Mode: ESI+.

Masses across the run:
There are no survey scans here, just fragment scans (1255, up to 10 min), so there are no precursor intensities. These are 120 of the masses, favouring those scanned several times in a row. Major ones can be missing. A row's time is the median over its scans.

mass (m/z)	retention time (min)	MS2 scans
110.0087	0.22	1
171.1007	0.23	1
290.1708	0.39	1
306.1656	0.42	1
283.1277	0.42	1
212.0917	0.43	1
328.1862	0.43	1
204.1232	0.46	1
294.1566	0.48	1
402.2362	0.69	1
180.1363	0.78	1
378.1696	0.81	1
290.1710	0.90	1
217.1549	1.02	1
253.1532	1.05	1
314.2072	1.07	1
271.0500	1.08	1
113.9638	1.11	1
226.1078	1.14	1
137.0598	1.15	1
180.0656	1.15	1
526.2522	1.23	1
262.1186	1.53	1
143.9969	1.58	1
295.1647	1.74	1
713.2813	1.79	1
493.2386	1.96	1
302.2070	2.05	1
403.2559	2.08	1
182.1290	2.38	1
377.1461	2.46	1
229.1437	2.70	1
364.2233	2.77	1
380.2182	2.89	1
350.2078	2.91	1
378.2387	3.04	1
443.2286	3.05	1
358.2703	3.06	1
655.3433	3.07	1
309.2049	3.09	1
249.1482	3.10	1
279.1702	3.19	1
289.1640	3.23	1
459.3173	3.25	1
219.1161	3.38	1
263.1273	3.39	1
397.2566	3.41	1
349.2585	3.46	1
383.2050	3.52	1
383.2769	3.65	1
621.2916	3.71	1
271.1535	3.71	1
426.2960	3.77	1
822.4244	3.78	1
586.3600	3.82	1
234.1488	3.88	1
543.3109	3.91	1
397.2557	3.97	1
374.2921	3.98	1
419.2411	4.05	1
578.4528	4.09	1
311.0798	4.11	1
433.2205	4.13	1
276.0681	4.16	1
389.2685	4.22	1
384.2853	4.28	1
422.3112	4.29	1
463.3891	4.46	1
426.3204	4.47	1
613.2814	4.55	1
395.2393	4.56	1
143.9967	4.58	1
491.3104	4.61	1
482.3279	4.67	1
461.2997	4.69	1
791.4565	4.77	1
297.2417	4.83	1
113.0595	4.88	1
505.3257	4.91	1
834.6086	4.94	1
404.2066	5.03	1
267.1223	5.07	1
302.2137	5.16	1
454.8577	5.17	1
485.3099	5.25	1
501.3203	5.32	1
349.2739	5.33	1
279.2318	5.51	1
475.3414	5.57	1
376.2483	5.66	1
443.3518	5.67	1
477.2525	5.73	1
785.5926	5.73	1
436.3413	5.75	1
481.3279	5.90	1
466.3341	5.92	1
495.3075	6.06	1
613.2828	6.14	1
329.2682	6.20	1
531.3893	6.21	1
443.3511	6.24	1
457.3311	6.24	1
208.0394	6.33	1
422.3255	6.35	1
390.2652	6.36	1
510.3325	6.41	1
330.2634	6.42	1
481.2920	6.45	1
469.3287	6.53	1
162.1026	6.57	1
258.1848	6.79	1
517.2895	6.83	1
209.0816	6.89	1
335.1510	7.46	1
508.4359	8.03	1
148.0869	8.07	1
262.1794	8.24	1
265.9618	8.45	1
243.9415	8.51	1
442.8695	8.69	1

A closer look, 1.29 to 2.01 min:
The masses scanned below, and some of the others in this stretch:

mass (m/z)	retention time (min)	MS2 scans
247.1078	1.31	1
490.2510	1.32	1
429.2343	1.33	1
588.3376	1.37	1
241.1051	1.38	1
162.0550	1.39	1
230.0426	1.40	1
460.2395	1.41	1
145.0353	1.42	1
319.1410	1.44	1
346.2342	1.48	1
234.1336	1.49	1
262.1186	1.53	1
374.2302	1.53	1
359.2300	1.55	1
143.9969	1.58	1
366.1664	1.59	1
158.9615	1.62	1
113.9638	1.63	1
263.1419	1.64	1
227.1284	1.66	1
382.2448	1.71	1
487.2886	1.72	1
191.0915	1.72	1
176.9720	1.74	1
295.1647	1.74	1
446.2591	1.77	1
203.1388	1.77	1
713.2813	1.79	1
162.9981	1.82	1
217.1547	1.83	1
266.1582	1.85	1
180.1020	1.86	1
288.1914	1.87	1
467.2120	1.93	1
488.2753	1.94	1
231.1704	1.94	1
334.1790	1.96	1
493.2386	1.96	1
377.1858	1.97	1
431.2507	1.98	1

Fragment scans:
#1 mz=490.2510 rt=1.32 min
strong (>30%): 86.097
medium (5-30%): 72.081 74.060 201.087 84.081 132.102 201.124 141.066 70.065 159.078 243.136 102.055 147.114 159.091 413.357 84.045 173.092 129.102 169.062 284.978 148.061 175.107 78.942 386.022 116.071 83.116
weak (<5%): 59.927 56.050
Ion C20H36N5O9+, likely [M+H]+ of C20H35N5O9; structure open. This scan alone may not settle the call.
Peaks: 201.124 C9H17N2O3+ | 201.087 C8H13N2O4+ | 173.092 C7H13N2O3+ | 169.062 C7H9N2O3+ | 159.091 C10H11N2+ | 148.061 C5H10NO4+ | 147.114 C6H15N2O2+ | 141.066 C6H9N2O2+ | 132.102 C6H14NO2+ | 129.102 C6H13N2O+ | 116.071 C5H10NO2+ | 102.055 C4H8NO2+ | 86.097 C5H12N+ | 84.081 C5H10N+ | 84.045 C4H6NO+ | 74.060 C3H8NO+ | 72.081 C4H10N+ | 70.065 C4H8N+ | 56.050 C3H6N+

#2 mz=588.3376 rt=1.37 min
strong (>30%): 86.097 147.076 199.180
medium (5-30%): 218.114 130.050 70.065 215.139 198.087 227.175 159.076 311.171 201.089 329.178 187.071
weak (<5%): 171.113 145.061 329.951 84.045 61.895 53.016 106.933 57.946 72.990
Ion C25H46N7O9+, likely [M+H]+ of C25H45N7O9; structure open. Class: Polypeptides.
Peaks: 329.178 C9H25N6O7+ | 227.175 C12H23N2O2+ | 215.139 C10H19N2O3+ | 201.089 C9H9N6+ | 199.180 C11H23N2O+ | 198.087 C8H12N3O3+ | 187.071 C7H11N2O4+ | 171.113 C8H15N2O2+ | 159.076 C6H11N2O3+ | 147.076 C5H11N2O3+ | 145.061 C5H9N2O3+ | 130.050 C5H8NO3+ | 86.097 C5H12N+ | 70.065 C4H8N+

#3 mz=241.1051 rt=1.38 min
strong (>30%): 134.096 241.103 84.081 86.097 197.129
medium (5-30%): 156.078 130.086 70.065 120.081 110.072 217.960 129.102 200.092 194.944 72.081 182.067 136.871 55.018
Small ions: 134.096 C9H12N+, 130.086 C6H12NO2+, 120.081 C8H10N+, 86.097 C5H12N+, 84.081 C5H10N+, 72.081 C4H10N+, 70.065 C4H8N+, 55.018 C3H3O+. No formula scored well. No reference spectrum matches.

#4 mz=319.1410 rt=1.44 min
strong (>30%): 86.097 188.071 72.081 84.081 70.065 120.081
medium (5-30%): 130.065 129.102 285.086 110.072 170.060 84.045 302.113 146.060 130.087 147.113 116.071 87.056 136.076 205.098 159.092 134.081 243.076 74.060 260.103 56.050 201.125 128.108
Likely Asn-Trp, NC(=O)CC(N)C(=O)NC(Cc1c[nH]c2ccccc12)C(=O)O or a close isomer (C15H18N4O4, [M+H]+). Class: Carboxylic acids and derivatives.
Peaks: 302.113 C15H16N3O4+ (NH3 lost) | 260.103 C13H14N3O3+ (C2H5NO lost) | 243.076 C13H11N2O3+ (C2H8N2O lost) | 205.098 C11H13N2O2+ | 188.071 C11H10NO2+ | 170.060 C11H8NO+ | 159.092 C10H11N2+ | 146.060 C9H8NO+ | 136.076 C8H10NO+ | 134.081 C5H12NO3+ | 130.087 C6H12NO2+ | 130.065 C9H8N+ | 129.102 C6H13N2O+ | 128.108 C7H14NO+ | 120.081 C8H10N+ | 116.071 C5H10NO2+ | 110.072 C5H8N3+ | 87.056 C3H7N2O+ | 86.097 C5H12N+ | 84.081 C5H10N+ | 84.045 C4H6NO+ | 74.060 C3H8NO+ | 72.081 C4H10N+ | 70.065 C4H8N+ | 56.050 C3H6N+

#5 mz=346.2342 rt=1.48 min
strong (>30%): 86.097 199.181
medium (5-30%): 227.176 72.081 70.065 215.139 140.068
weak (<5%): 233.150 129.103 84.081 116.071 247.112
Tentatively Leu-Leu-Thr, CC(C)CC(N)C(=O)NC(CC(C)C)C(=O)NC(C(=O)O)C(C)O or a related isomer (C16H31N3O5, [M+H]+). Class: Polypeptides.
Peaks: 233.150 C10H21N2O4+ | 227.176 C12H23N2O2+ | 215.139 C10H19N2O3+ | 199.181 C11H23N2O+ | 129.103 C6H13N2O+ | 86.097 C5H12N+ | 72.081 C4H10N+ | 70.065 C4H8N+

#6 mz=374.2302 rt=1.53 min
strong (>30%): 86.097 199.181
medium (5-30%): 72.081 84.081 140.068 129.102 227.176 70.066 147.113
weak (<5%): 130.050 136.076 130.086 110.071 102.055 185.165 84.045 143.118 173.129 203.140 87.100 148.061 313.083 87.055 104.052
Tentatively Ile-Ile-Glu, CCC(C)C(N)C(=O)NC(C(=O)NC(CCC(=O)O)C(=O)O)C(C)CC or a related isomer (C17H31N3O6, [M+H]+).
Peaks: 227.176 C12H23N2O2+ | 199.181 C11H23N2O+ | 147.113 C6H15N2O2+ | 129.102 C6H13N2O+ | 86.097 C5H12N+ | 84.081 C5H10N+ | 72.081 C4H10N+ | 70.066 C4H8N+
Structure candidates for C17H31N3O6 [M+H]+, most likely first: Ile-Ile-Glu, CCC(C)C(N)C(=O)NC(C(=O)NC(CCC(=O)O)C(=O)O)C(C)CC 16% | Leu-Leu-Glu, CC(C)CC(N)C(=O)NC(CC(C)C)C(=O)NC(CCC(=O)O)C(=O)O 10% | Ile-Leu-Glu, CCC(C)C(N)C(=O)NC(CC(C)C)C(=O)NC(CCC(=O)O)C(=O)O 7% | Leu-Ile-Glu, CCC(C)C(NC(=O)C(N)CC(C)C)C(=O)NC(CCC(=O)O)C(=O)O 5% | not listed 62%

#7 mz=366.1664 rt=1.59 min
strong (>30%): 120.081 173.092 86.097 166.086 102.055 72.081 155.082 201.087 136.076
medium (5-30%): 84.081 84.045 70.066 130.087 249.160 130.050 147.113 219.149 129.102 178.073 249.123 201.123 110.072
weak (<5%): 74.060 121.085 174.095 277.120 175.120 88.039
Tentatively Glu-Ala-Phe, CC(NC(=O)C(N)CCC(=O)O)C(=O)NC(Cc1ccccc1)C(=O)O or a related isomer (C17H23N3O6, [M+H]+).
Peaks: 277.120 C14H17N2O4+ (C3H7NO2 lost) | 249.160 C14H21N2O2+ | 249.123 C13H17N2O3+ | 219.149 C13H19N2O+ | 201.123 C9H17N2O3+ | 201.087 C8H13N2O4+ | 173.092 C7H13N2O3+ | 166.086 C9H12NO2+ | 155.082 C7H11N2O2+ | 147.113 C6H15N2O2+ | 136.076 C8H10NO+ | 130.087 C6H12NO2+ | 130.050 C5H8NO3+ | 129.102 C6H13N2O+ | 120.081 C8H10N+ | 110.072 C5H8N3+ | 102.055 C4H8NO2+ | 88.039 C3H6NO2+ | 86.097 C5H12N+ | 84.081 C5H10N+ | 84.045 C4H6NO+ | 74.060 C3H8NO+ | 72.081 C4H10N+ | 70.066 C4H8N+
Structure candidates for C17H23N3O6 [M+H]+, most likely first: Glu-Ala-Phe, CC(NC(=O)C(N)CCC(=O)O)C(=O)NC(Cc1ccccc1)C(=O)O 42% | not listed 58%

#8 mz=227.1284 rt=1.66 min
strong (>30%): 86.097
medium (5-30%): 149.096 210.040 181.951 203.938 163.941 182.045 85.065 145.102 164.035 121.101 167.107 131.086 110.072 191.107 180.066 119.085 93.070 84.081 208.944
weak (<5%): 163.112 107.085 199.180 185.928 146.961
Small ions: 149.096 C10H13O+, 121.101 C9H13+, 119.085 C9H11+, 93.070 C7H9+, 86.097 C5H12N+, 85.065 C5H9O+, 84.081 C5H10N+. No formula scored well. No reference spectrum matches.

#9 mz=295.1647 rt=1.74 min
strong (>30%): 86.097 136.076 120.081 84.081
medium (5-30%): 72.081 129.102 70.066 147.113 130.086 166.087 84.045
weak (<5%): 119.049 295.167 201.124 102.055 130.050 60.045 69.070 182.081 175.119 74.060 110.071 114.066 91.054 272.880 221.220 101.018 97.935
Likely H-Tyr-Leu-OH, CC(C)CC(NC(=O)C(N)Cc1ccc(O)cc1)C(=O)O or a close isomer (C15H22N2O4, [M+H]+). Class: Carboxylic acids and derivatives.
Peaks: 295.167 precursor | 166.087 C9H12NO2+ | 147.113 C6H15N2O2+ | 136.076 C8H10NO+ | 130.086 C6H12NO2+ | 129.102 C6H13N2O+ | 120.081 C8H10N+ | 86.097 C5H12N+ | 84.081 C5H10N+ | 84.045 C4H6NO+ | 72.081 C4H10N+ | 70.066 C4H8N+

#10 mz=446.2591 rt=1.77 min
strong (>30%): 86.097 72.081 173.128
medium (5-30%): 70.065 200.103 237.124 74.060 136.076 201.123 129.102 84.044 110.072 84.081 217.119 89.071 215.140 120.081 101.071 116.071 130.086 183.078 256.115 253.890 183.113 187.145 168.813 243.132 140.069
Ion formula probably C19H36N5O7+. This scan alone may not settle the call.
Peaks: 256.115 C7H18N3O7+ | 237.124 C12H17N2O3+ | 217.119 C9H17N2O4+ | 215.140 C10H19N2O3+ | 201.123 C9H17N2O3+ | 200.103 C8H14N3O3+ | 183.113 C9H15N2O2+ | 173.128 C8H17N2O2+ | 136.076 C8H10NO+ | 130.086 C6H12NO2+ | 129.102 C6H13N2O+ | 120.081 C8H10N+ | 116.071 C5H10NO2+ | 110.072 C5H8N3+ | 101.071 C4H9N2O+ | 89.071 C3H9N2O+ | 86.097 C5H12N+ | 84.081 C5H10N+ | 84.044 C4H6NO+ | 74.060 C3H8NO+ | 72.081 C4H10N+ | 70.065 C4H8N+

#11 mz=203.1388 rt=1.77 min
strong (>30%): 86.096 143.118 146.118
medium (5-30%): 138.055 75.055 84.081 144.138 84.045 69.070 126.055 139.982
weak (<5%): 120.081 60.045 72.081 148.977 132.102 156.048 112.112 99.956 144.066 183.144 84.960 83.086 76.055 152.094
Tentatively methyl (2S)-2-[(2-aminoacetyl)amino]-4-methylpentanoate, COC(=O)C(CC(C)C)NC(=O)CN or a related isomer (C9H18N2O3, [M+H]+). Class: Carboxylic acids and derivatives.
Peaks: 146.118 C7H16NO2+ (C2H3NO lost) | 144.138 C8H18NO+ (CHNO2 lost) | 143.118 C7H15N2O+ (C2H4O2 lost) | 126.055 C6H8NO2+ | 120.081 C8H10N+ | 86.096 C5H12N+ | 84.081 C5H10N+ | 84.045 C4H6NO+ | 75.055 C2H7N2O+ | 69.070 C5H9+

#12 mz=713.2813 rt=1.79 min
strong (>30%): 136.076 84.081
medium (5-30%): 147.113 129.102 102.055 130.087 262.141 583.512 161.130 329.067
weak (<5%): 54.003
Small ions: 136.076 C8H10NO+, 130.087 C6H12NO2+, 129.102 C6H13N2O+, 102.055 C4H8NO2+, 84.081 C5H10N+. Ranked ion formulas (unconfirmed): C38H41N4O10+, score 0.09. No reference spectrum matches.

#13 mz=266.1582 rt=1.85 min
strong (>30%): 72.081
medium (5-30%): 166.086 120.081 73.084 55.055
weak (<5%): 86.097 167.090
Tentatively Valylphenylalanine, CC(C)C(N)C(=O)NC(Cc1ccccc1)C(=O)O or a related isomer (C14H20N2O3, [M+H]+). Class: Carboxylic acids and derivatives. What was isolated is the M+1 isotope of that ion.

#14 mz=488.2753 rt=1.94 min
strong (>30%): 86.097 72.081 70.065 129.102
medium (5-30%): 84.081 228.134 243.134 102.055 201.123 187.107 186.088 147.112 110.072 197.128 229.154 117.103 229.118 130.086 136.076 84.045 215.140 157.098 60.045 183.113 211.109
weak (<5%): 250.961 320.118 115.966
Small ions: 147.112 C6H15N2O2+, 129.102 C6H13N2O+, 117.103 C5H13N2O+, 102.055 C4H8NO2+, 86.097 C5H12N+, 84.081 C5H10N+, 84.045 C4H6NO+, 72.081 C4H10N+, 70.065 C4H8N+, 60.045 C2H6NO+. Ranked ion formulas (unconfirmed): C26H38N3O6+, score 0.23. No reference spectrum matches.

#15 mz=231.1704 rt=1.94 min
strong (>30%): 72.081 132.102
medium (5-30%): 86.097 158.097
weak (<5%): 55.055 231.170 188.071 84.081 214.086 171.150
Ion C11H23N2O3+, likely [M+H]+ of C11H22N2O3; structure open. Class: Carboxylic acids and derivatives.
Peaks: 231.170 precursor | 132.102 C6H14NO2+ (C5H9NO lost) | 86.097 C5H12N+ | 72.081 C4H10N+ | 55.055 C4H7+
Structure candidates for C11H22N2O3 [M+H]+, most likely first: Valylleucine, CC(C)CC(NC(=O)C(N)C(C)C)C(=O)O 18% | ValylIsoleucine, CCC(C)C(NC(=O)C(N)C(C)C)C(=O)O 6% | not listed 76%

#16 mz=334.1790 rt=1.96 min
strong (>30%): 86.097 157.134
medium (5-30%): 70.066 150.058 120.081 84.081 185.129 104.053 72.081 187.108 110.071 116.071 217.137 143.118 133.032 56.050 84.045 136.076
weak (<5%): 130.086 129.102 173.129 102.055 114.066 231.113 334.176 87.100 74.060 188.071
Ion C14H28N3O4S+, likely [M+H]+ of C14H27N3O4S; structure open.
Peaks: 334.176 precursor | 217.137 C10H21N2OS+ | 187.108 C8H15N2O3+ | 185.129 C9H17N2O2+ | 157.134 C8H17N2O+ | 150.058 C5H12NO2S+ | 143.118 C7H15N2O+ | 136.076 C8H10NO+ | 133.032 C5H9O2S+ | 130.086 C6H12NO2+ | 129.102 C6H13N2O+ | 120.081 C8H10N+ | 116.071 C5H10NO2+ | 110.071 C5H8N3+ | 104.053 C4H10NS+ | 86.097 C5H12N+ | 84.081 C5H10N+ | 84.045 C4H6NO+ | 72.081 C4H10N+ | 70.066 C4H8N+ | 56.050 C3H6N+

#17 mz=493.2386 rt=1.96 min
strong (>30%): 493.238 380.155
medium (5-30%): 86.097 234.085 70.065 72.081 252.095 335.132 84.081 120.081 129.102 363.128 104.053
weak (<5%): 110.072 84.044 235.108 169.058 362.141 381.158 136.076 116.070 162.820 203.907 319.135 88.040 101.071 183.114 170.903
Ion formula probably C20H34N6NaO7+.
Peaks: 493.238 precursor | 363.128 C14H20N4NaO6+ | 234.085 C9H13N3NaO3+ | 169.058 C5H10N2NaO3+ | 129.102 C6H13N2O+ | 120.081 C8H10N+ | 110.072 C5H8N3+ | 86.097 C5H12N+ | 84.081 C5H10N+ | 84.044 C4H6NO+ | 72.081 C4H10N+ | 70.065 C4H8N+

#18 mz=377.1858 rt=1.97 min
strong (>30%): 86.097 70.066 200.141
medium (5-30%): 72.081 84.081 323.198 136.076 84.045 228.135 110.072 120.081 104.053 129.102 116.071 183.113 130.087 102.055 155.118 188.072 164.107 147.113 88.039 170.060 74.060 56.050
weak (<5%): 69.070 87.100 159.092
Tentatively Ile-Asn-Met, CCC(C)C(N)C(=O)NC(CC(N)=O)C(=O)NC(CCSC)C(=O)O or a related isomer (C15H28N4O5S, [M+H]+). Class: Polypeptides.
Peaks: 228.135 C10H18N3O3+ | 188.072 C11H10NO2+ | 183.113 C9H15N2O2+ | 164.107 C10H14NO+ | 159.092 C10H11N2+ | 155.118 C8H15N2O+ | 147.113 C6H15N2O2+ | 136.076 C8H10NO+ | 130.087 C6H12NO2+ | 129.102 C6H13N2O+ | 120.081 C8H10N+ | 116.071 C5H10NO2+ | 110.072 C5H8N3+ | 104.053 C4H10NS+ | 102.055 C4H8NO2+ | 88.039 C3H6NO2+ | 86.097 C5H12N+ | 84.081 C5H10N+ | 84.045 C4H6NO+ | 74.060 C3H8NO+ | 72.081 C4H10N+ | 70.066 C4H8N+ | 69.070 C5H9+ | 56.050 C3H6N+

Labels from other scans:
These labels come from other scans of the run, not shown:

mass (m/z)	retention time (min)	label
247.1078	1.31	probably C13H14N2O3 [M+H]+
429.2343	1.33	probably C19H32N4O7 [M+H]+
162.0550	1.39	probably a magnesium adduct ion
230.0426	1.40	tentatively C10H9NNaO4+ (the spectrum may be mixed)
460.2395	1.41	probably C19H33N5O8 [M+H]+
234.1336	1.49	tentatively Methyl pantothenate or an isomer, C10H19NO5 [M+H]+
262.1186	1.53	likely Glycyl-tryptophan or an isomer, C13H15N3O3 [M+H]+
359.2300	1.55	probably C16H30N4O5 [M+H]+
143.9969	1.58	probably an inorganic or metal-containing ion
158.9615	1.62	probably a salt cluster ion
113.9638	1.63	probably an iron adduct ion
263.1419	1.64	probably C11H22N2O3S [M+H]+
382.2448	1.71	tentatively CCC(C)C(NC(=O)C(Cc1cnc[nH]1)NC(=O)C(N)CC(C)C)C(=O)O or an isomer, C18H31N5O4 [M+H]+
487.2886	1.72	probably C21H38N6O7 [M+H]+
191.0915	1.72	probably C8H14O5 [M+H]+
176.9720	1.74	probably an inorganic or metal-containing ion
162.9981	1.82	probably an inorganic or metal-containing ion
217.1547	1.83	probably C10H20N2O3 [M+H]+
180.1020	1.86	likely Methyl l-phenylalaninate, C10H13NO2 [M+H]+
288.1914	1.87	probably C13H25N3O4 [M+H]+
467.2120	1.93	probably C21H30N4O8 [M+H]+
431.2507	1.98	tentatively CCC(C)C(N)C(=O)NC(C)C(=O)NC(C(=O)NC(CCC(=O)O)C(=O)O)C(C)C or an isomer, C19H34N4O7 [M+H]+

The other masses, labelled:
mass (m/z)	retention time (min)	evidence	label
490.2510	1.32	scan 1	probably C20H35N5O9 [M+H]+
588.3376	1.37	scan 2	probably C25H45N7O9 [M+H]+
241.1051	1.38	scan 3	unknown
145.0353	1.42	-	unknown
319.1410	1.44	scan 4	likely Asn-Trp or an isomer, C15H18N4O4 [M+H]+
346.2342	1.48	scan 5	tentatively Leu-Leu-Thr or an isomer, C16H31N3O5 [M+H]+
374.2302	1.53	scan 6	tentatively Ile-Ile-Glu or an isomer, C17H31N3O6 [M+H]+
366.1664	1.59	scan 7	tentatively Glu-Ala-Phe or an isomer, C17H23N3O6 [M+H]+
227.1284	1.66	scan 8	unknown
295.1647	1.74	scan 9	likely H-Tyr-Leu-OH or an isomer, C15H22N2O4 [M+H]+
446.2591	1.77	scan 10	tentatively C19H36N5O7+
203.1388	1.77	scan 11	tentatively methyl (2S)-2-[(2-aminoacetyl)amino]-4-methylpentanoate or an isomer, C9H18N2O3 [M+H]+
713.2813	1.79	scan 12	unknown
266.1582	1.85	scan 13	perhaps an isotope peak of C14H21N2O3+
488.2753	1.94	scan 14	unknown
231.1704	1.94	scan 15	probably C11H22N2O3 [M+H]+
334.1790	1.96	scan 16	probably C14H27N3O4S [M+H]+
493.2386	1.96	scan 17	tentatively C20H34N6NaO7+
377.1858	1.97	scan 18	tentatively Ile-Asn-Met or an isomer, C15H28N4O5S [M+H]+